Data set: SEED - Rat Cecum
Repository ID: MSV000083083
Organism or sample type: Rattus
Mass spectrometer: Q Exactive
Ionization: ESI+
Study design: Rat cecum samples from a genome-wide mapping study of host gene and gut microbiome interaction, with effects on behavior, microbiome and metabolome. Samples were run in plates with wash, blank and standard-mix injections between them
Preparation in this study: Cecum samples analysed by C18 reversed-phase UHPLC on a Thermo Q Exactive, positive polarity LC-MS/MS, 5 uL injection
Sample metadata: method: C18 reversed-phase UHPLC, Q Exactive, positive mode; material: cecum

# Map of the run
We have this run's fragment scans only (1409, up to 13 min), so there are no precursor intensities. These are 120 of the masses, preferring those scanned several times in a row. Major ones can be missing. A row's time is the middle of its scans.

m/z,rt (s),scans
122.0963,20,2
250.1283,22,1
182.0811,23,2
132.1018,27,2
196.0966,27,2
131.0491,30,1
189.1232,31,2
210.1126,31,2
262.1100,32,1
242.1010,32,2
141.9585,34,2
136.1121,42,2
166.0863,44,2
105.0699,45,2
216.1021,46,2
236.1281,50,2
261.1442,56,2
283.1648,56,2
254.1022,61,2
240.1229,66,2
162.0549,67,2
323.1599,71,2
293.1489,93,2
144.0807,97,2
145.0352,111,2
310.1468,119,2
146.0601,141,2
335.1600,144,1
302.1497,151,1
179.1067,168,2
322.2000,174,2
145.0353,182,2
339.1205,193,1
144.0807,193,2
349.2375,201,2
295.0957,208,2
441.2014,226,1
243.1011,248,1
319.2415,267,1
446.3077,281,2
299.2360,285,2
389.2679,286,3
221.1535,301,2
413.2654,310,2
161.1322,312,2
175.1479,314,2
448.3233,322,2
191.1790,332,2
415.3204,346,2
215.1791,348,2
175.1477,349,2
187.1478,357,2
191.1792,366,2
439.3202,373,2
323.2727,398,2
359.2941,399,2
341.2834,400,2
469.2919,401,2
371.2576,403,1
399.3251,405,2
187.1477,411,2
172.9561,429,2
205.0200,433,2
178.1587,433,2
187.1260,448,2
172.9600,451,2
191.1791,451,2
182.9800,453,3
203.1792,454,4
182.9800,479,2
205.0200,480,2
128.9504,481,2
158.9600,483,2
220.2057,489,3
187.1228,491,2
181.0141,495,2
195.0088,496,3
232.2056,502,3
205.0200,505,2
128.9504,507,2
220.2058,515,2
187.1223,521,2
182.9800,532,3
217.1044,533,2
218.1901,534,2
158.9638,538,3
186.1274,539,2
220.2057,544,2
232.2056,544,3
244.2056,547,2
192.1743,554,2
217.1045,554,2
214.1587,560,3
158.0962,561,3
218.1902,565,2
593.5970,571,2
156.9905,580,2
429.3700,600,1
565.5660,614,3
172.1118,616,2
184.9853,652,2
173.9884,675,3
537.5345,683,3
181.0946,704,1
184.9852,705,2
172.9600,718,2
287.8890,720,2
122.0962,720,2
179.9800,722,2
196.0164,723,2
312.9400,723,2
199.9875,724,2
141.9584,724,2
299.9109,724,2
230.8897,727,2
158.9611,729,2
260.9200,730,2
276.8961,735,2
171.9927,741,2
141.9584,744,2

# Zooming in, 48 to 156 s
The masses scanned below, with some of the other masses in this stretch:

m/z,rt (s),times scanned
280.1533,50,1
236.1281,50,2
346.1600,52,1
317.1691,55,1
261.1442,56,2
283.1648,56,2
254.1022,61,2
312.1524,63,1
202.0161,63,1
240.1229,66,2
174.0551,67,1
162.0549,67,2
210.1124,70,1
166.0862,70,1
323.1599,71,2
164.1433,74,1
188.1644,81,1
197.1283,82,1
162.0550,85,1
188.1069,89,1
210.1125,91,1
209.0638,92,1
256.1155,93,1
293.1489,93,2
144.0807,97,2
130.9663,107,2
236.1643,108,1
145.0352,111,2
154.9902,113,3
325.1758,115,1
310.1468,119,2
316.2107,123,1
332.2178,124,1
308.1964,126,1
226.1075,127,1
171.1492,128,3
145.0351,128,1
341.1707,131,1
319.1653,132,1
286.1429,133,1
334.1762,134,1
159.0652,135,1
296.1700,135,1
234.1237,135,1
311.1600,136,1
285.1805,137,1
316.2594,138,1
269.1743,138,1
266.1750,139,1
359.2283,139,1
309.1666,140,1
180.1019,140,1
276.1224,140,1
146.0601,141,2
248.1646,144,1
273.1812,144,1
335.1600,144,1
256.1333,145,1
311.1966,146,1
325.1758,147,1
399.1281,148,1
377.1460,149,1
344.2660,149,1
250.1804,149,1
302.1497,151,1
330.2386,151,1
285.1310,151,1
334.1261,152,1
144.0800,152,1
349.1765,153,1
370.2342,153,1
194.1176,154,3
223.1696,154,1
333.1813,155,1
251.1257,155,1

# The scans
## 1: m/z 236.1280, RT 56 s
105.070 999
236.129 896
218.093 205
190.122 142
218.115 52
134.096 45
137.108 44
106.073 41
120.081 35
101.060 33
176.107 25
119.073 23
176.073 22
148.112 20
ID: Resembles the [M+H]+ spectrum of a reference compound (CC(O)C(NCCc1ccccc1)C(=O)O, m/z 224.1281); the precursor differs by +C. That gives C13H17NO3 ([M+H]+). Treat the relationship as a lead only.

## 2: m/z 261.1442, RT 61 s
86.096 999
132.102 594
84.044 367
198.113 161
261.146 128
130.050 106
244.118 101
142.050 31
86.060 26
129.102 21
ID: The precursor loses C5H7NO3 (pyroglutamic acid) to 132.102. Diagnostic: 86.096 leucine/isoleucine immonium. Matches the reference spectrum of gamma-Glutamylleucine. Formula C11H20N2O5, ion [M+H]+, structure CC(C)CC(NC(=O)CCC(N)C(=O)O)C(=O)O. Regioisomers cannot be ruled out by MS2. Compound class: Organic acids and derivatives > Carboxylic acids and derivatives.

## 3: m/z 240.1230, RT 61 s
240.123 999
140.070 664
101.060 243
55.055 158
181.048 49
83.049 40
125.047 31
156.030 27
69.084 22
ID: Peaks explained: 140.070 C7H10NO2+, 101.060 C5H9O2+. Composition C12H18NO4+; not identified further.
Ranked candidates for C12H17NO4 [M+H]+: CCc1c(O)c(=O)ccn1CCCCC(=O)O (in silico), p=17% | other, p=83%

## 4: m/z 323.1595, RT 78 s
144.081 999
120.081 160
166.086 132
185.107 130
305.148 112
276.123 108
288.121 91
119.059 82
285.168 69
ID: Peaks explained: 144.081 C10H10N+, 120.081 C8H10N+. Likely formula C16H22N2O5 ([M+H]+, ion C16H23N2O5+).
Ranked candidates for C16H22N2O5 [M+H]+: OCC1OC(O)C(NCCc2c[nH]c3ccccc23)C(O)C1O (in silico), p=7% | NCCc1cn(C2OC(CO)C(O)C(O)C2O)c2ccccc12, p=6% | OCC1OC(NCCc2c[nH]c3ccccc23)C(O)C(O)C1O (in silico), p=3% | other, p=84%

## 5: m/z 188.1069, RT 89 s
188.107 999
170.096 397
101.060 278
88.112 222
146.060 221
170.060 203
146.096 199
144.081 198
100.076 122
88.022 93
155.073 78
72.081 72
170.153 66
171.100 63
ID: Composition C12H14NO+; not identified further.

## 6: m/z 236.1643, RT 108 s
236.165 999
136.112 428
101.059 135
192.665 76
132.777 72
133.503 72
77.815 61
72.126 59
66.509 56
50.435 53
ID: Likely formula C14H21NO2 ([M+H]+, ion C14H22NO2+).

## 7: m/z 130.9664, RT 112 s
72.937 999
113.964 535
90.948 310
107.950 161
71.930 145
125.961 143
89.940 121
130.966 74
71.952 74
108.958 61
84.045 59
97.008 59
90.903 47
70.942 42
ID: Likely inorganic or metal-containing ion.

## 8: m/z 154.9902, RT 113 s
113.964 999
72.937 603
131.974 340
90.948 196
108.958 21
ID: Likely inorganic or metal-containing ion.

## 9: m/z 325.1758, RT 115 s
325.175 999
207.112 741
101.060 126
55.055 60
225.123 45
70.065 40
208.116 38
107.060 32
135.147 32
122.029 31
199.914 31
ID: Likely formula C16H24N2O5 ([M+H]+, ion C16H25N2O5+). A better scan would help confirm this.

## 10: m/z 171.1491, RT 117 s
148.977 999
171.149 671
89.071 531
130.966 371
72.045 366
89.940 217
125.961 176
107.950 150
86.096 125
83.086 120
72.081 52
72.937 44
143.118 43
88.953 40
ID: Peaks explained: 89.071 C3H9N2O+, 86.096 C5H12N+, 72.045 C3H6NO+. Ion formula probably C9H19N2O+.

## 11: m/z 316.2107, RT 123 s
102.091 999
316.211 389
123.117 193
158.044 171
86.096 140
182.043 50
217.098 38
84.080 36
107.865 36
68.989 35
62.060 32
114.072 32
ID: Likely formula C16H29NO5 ([M+H]+, ion C16H30NO5+). Likely class: Fatty Acyls.
Ranked candidates for C16H29NO5 [M+H]+: COC(=O)CCC(=O)OCCN1C(C)(C)CC(O)CC1(C)C, p=10% | CC1(C)CC(OC(=O)CCCC(=O)O)CC(C)(C)N1CCO (in silico), p=4% | COC(=O)CCC(=O)OC1CC(C)(C)N(CCO)C(C)(C)C1 (in silico), p=4% | other, p=82%

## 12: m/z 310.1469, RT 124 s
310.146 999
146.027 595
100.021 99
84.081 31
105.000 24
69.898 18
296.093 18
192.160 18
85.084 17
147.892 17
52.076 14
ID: Ion formula probably C16H24NO3S+. A better scan would help confirm this.
Ranked candidates for C16H23NO3S [M+H]+: CCC(C)(C)c1ccc(OCC2NC(C(=O)O)CS2)cc1, p=24% | Cc1ccc(C(C)(C)C)c(OCC2NC(C(=O)O)CS2)c1, p=7% | other, p=69%

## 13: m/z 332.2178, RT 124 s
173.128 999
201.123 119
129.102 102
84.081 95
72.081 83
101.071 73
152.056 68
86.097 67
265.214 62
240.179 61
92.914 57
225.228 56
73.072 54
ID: Fragment formulas: 201.123 C9H17N2O3+, 173.128 C8H17N2O2+, 129.102 C6H13N2O+. Likely formula C15H29N3O5 ([M+H]+, ion C15H30N3O5+).
Ranked candidates for C15H29N3O5 [M+H]+: Thr-Val-Leu, CC(C)CC(NC(=O)C(NC(=O)C(N)C(C)O)C(C)C)C(=O)O, p=21% | Thr-Val-Ile, CCC(C)C(NC(=O)C(NC(=O)C(N)C(C)O)C(C)C)C(=O)O, p=9% | other, p=70%

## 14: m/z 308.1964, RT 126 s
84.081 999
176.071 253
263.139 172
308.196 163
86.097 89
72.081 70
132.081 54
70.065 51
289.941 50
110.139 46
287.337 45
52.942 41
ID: Composition C16H26N3O3+; not identified further.

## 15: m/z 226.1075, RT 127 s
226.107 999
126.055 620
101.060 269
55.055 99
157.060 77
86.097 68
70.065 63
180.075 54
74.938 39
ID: Ion formula probably C11H16NO4+.
Ranked candidates for C11H15NO4 [M+H]+: 5-(3-hydroxy-2-methyl-4-oxo-1-pyridinyl)pentanoic acid, Cc1c(O)c(=O)ccn1CCCCC(=O)O, p=35% | other, p=65%

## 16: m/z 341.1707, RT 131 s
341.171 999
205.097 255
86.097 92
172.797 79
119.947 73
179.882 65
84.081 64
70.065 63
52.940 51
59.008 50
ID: Likely formula C16H24N2O6 ([M+H]+, ion C16H25N2O6+). A better scan would help confirm this.

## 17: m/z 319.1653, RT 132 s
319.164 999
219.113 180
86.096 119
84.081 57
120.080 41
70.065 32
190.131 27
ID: Assigned ions: 219.113 C12H15N2O2+, 86.096 C5H12N+, 84.081 C5H10N+. Ion formula probably C17H23N2O4+.

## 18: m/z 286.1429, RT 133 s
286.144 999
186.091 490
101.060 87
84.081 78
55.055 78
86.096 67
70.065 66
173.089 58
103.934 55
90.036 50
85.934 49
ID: Composition C17H20NO3+; not identified further.

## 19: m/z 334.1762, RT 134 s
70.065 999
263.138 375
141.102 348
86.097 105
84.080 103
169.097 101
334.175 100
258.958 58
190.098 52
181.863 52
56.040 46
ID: Likely Ala-Pro-Phe, CC(N)C(=O)N1CCCC1C(=O)NC(Cc1ccccc1)C(=O)O or a close isomer (C17H23N3O4, [M+H]+). Likely class: Polypeptides.

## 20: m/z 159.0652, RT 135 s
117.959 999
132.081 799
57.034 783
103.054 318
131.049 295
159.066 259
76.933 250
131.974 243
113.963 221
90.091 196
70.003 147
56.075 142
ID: Ion formula probably C7H11O4+. A better scan would help confirm this.

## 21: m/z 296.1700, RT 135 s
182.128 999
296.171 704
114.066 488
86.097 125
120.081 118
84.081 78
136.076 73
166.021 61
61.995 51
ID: Small ions: 136.076 C8H10NO+, 120.081 C8H10N+, 114.066 C4H8N3O+, 86.097 C5H12N+, 84.081 C5H10N+.

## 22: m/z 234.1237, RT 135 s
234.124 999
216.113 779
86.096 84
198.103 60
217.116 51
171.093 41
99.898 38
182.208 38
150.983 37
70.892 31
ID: Precursor loses H2O to 216.113. Ion formula probably C12H16N3O2+.

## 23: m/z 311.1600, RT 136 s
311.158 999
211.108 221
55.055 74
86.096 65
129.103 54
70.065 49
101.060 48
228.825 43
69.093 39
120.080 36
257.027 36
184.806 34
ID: Ion formula probably C15H23N2O5+. A better scan would help confirm this.

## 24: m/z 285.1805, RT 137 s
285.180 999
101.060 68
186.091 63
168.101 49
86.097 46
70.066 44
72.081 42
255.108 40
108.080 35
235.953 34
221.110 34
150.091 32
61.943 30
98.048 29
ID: Likely formula C14H24N2O4 ([M+H]+, ion C14H25N2O4+). A better scan would help confirm this.

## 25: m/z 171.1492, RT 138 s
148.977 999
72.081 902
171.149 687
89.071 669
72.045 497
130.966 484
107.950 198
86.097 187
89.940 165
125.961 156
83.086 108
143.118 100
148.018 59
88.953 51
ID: Ion formula probably C9H19N2O+. A better scan would help confirm this.

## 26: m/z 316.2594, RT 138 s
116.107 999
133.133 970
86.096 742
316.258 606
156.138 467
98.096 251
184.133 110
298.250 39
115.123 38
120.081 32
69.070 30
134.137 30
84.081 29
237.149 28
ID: Small ions: 156.138 C9H18NO+, 133.133 C6H17N2O+, 116.107 C6H14NO+, 98.096 C6H12N+, 86.096 C5H12N+. Formula candidates: C16H34N3O3+, score 0.90. The first would be C16H33N3O3 as [M+H]+.

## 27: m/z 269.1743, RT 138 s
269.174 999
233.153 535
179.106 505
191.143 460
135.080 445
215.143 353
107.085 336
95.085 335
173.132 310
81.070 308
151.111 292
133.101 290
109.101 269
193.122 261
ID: Precursor loses 2 H2O to 233.153, 3 H2O to 215.143. Small ions: 151.111 C10H15O+, 135.080 C9H11O+, 107.085 C8H11+, 95.085 C7H11+, 81.070 C6H9+.

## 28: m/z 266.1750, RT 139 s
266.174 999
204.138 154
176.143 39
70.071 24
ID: Likely formula C15H23NO3 ([M+H]+, ion C15H24NO3+).

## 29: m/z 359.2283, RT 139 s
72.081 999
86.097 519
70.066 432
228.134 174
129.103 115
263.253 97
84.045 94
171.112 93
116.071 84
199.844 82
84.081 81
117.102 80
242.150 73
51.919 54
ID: Likely formula C16H30N4O5 ([M+H]+, ion C16H31N4O5+).
Ranked candidates for C16H30N4O5 [M+H]+: Val-Gln-Ile, CCC(C)C(NC(=O)C(CCC(N)=O)NC(=O)C(N)C(C)C)C(=O)O, p=15% | Val-Gln-Leu, CC(C)CC(NC(=O)C(CCC(N)=O)NC(=O)C(N)C(C)C)C(=O)O, p=13% | other, p=72%

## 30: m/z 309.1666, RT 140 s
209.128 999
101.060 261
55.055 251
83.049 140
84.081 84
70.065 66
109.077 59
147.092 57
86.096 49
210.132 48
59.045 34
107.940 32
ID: Small ions: 101.060 C5H9O2+, 84.081 C5H10N+, 83.049 C5H7O+, 70.065 C4H8N+, 55.055 C4H7+. Formula candidates: C13H21N6O3+, score 0.29.

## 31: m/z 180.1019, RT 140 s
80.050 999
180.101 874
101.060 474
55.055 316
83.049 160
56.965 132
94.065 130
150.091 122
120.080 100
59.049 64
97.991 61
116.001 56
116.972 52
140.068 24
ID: Assigned ions: 101.060 C5H9O2+, 80.050 C5H6N+. Composition C10H14NO2+; not identified further.
Ranked candidates for C10H14NO2 [M]+: carboxybutylpyridinium, O=C(O)CCCC[n+]1ccccc1, p=29% | other, p=71%

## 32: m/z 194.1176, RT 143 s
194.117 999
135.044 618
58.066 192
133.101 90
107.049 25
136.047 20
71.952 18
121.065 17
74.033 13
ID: Precursor loses C3H9N to 135.044. [M]+ of C11H16NO2; best candidate, uncertain: (4-carboxyphenyl)methyl-trimethylazanium, C[N+](C)(C)Cc1ccc(C(=O)O)cc1.
Ranked candidates for C11H16NO2 [M]+: (4-carboxyphenyl)methyl-trimethylazanium, C[N+](C)(C)Cc1ccc(C(=O)O)cc1, p=57% | (3-carboxyphenyl)methyl-trimethylazanium, C[N+](C)(C)Cc1cccc(C(=O)O)c1, p=6% | other, p=37%

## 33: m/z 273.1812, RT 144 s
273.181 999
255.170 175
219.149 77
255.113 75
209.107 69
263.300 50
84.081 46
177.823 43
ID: Precursor loses H2O to 255.170, 3 H2O to 219.149. Ion formula probably C13H25N2O4+. A better scan would help confirm this.
Ranked candidates for C13H24N2O4 [M+H]+: 1,3-bis(2-hydroxybutyl)-5,5-dimethylimidazolidine-2,4-dione, CCC(O)CN1C(=O)N(CC(O)CC)C(C)(C)C1=O, p=14% | CCCN=C1NC2C(CC(C(C)(C)O)C(O)C2O)O1, p=3% | other, p=83%

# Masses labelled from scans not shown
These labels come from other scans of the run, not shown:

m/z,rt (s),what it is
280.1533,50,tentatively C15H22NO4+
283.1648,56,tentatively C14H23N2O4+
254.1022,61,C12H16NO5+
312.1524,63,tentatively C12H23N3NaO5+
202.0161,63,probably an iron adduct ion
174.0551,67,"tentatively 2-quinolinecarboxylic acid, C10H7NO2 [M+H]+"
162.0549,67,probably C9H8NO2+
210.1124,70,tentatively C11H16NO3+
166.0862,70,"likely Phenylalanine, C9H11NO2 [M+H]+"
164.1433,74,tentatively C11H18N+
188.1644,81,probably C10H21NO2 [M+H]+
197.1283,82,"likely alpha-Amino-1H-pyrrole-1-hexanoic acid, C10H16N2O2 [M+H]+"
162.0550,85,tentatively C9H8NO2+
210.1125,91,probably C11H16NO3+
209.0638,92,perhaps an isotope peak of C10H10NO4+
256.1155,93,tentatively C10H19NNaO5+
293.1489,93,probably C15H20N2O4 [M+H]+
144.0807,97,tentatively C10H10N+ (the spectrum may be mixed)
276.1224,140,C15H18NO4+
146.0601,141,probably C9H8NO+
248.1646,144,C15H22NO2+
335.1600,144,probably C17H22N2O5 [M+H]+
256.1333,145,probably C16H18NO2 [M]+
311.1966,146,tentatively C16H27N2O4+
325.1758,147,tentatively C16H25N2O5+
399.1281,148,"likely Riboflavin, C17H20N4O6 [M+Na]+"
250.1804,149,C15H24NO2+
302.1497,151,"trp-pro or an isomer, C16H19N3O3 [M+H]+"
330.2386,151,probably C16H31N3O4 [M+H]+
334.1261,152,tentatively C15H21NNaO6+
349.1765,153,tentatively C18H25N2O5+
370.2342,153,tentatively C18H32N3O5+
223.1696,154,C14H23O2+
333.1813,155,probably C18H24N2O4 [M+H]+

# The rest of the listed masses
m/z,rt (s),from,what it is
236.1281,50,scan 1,probably C13H17NO3 [M+H]+
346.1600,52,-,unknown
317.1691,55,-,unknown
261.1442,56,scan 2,"putatively gamma-Glutamylleucine or an isomer, C11H20N2O5 [M+H]+"
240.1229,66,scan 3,C12H18NO4+
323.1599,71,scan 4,probably C16H22N2O5 [M+H]+
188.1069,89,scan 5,C12H14NO+
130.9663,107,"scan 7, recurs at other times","probably an inorganic or metal-containing ion (perhaps background, or a peak's tail)"
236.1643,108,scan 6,probably C14H21NO2 [M+H]+
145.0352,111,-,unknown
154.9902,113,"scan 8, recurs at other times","probably an inorganic or metal-containing ion (perhaps background, or a peak's tail)"
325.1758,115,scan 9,probably C16H24N2O5 [M+H]+
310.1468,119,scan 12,tentatively C16H24NO3S+
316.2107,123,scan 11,probably C16H29NO5 [M+H]+
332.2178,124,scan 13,probably C15H29N3O5 [M+H]+
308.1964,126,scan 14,C16H26N3O3+
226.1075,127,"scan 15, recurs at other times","tentatively C11H16NO4+ (perhaps background, or a peak's tail)"
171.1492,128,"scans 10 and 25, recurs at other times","tentatively C9H19N2O+ (perhaps background, or a peak's tail)"
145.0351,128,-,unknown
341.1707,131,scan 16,probably C16H24N2O6 [M+H]+
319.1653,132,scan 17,tentatively C17H23N2O4+
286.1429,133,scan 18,C17H20NO3+
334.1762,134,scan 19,"likely Ala-Pro-Phe or an isomer, C17H23N3O4 [M+H]+"
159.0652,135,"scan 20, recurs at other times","tentatively C7H11O4+ (perhaps background, or a peak's tail)"
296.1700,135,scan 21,unknown
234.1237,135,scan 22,tentatively C12H16N3O2+
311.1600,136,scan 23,tentatively C15H23N2O5+
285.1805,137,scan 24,probably C14H24N2O4 [M+H]+
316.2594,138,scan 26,unknown
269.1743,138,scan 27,unknown
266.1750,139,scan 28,probably C15H23NO3 [M+H]+
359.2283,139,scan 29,probably C16H30N4O5 [M+H]+
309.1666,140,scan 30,unknown
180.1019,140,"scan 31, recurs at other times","C10H14NO2+ (perhaps background, or a peak's tail)"
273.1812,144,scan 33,tentatively C13H25N2O4+
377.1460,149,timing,probably [M+H]+ of the molecule that gives 399.1281 (likely Riboflavin)
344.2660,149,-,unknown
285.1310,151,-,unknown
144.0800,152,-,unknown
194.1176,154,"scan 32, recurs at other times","tentatively (4-carboxyphenyl)methyl-trimethylazanium, C11H16NO2 [M]+, usually a lab contaminant (perhaps background, or a peak's tail)"
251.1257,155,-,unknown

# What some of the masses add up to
- At 148 s, 2 masses probably come from one molecule, likely Riboflavin (C17H20N4O6): 399.1281 [M+Na]+ and 377.1460 [M+H]+.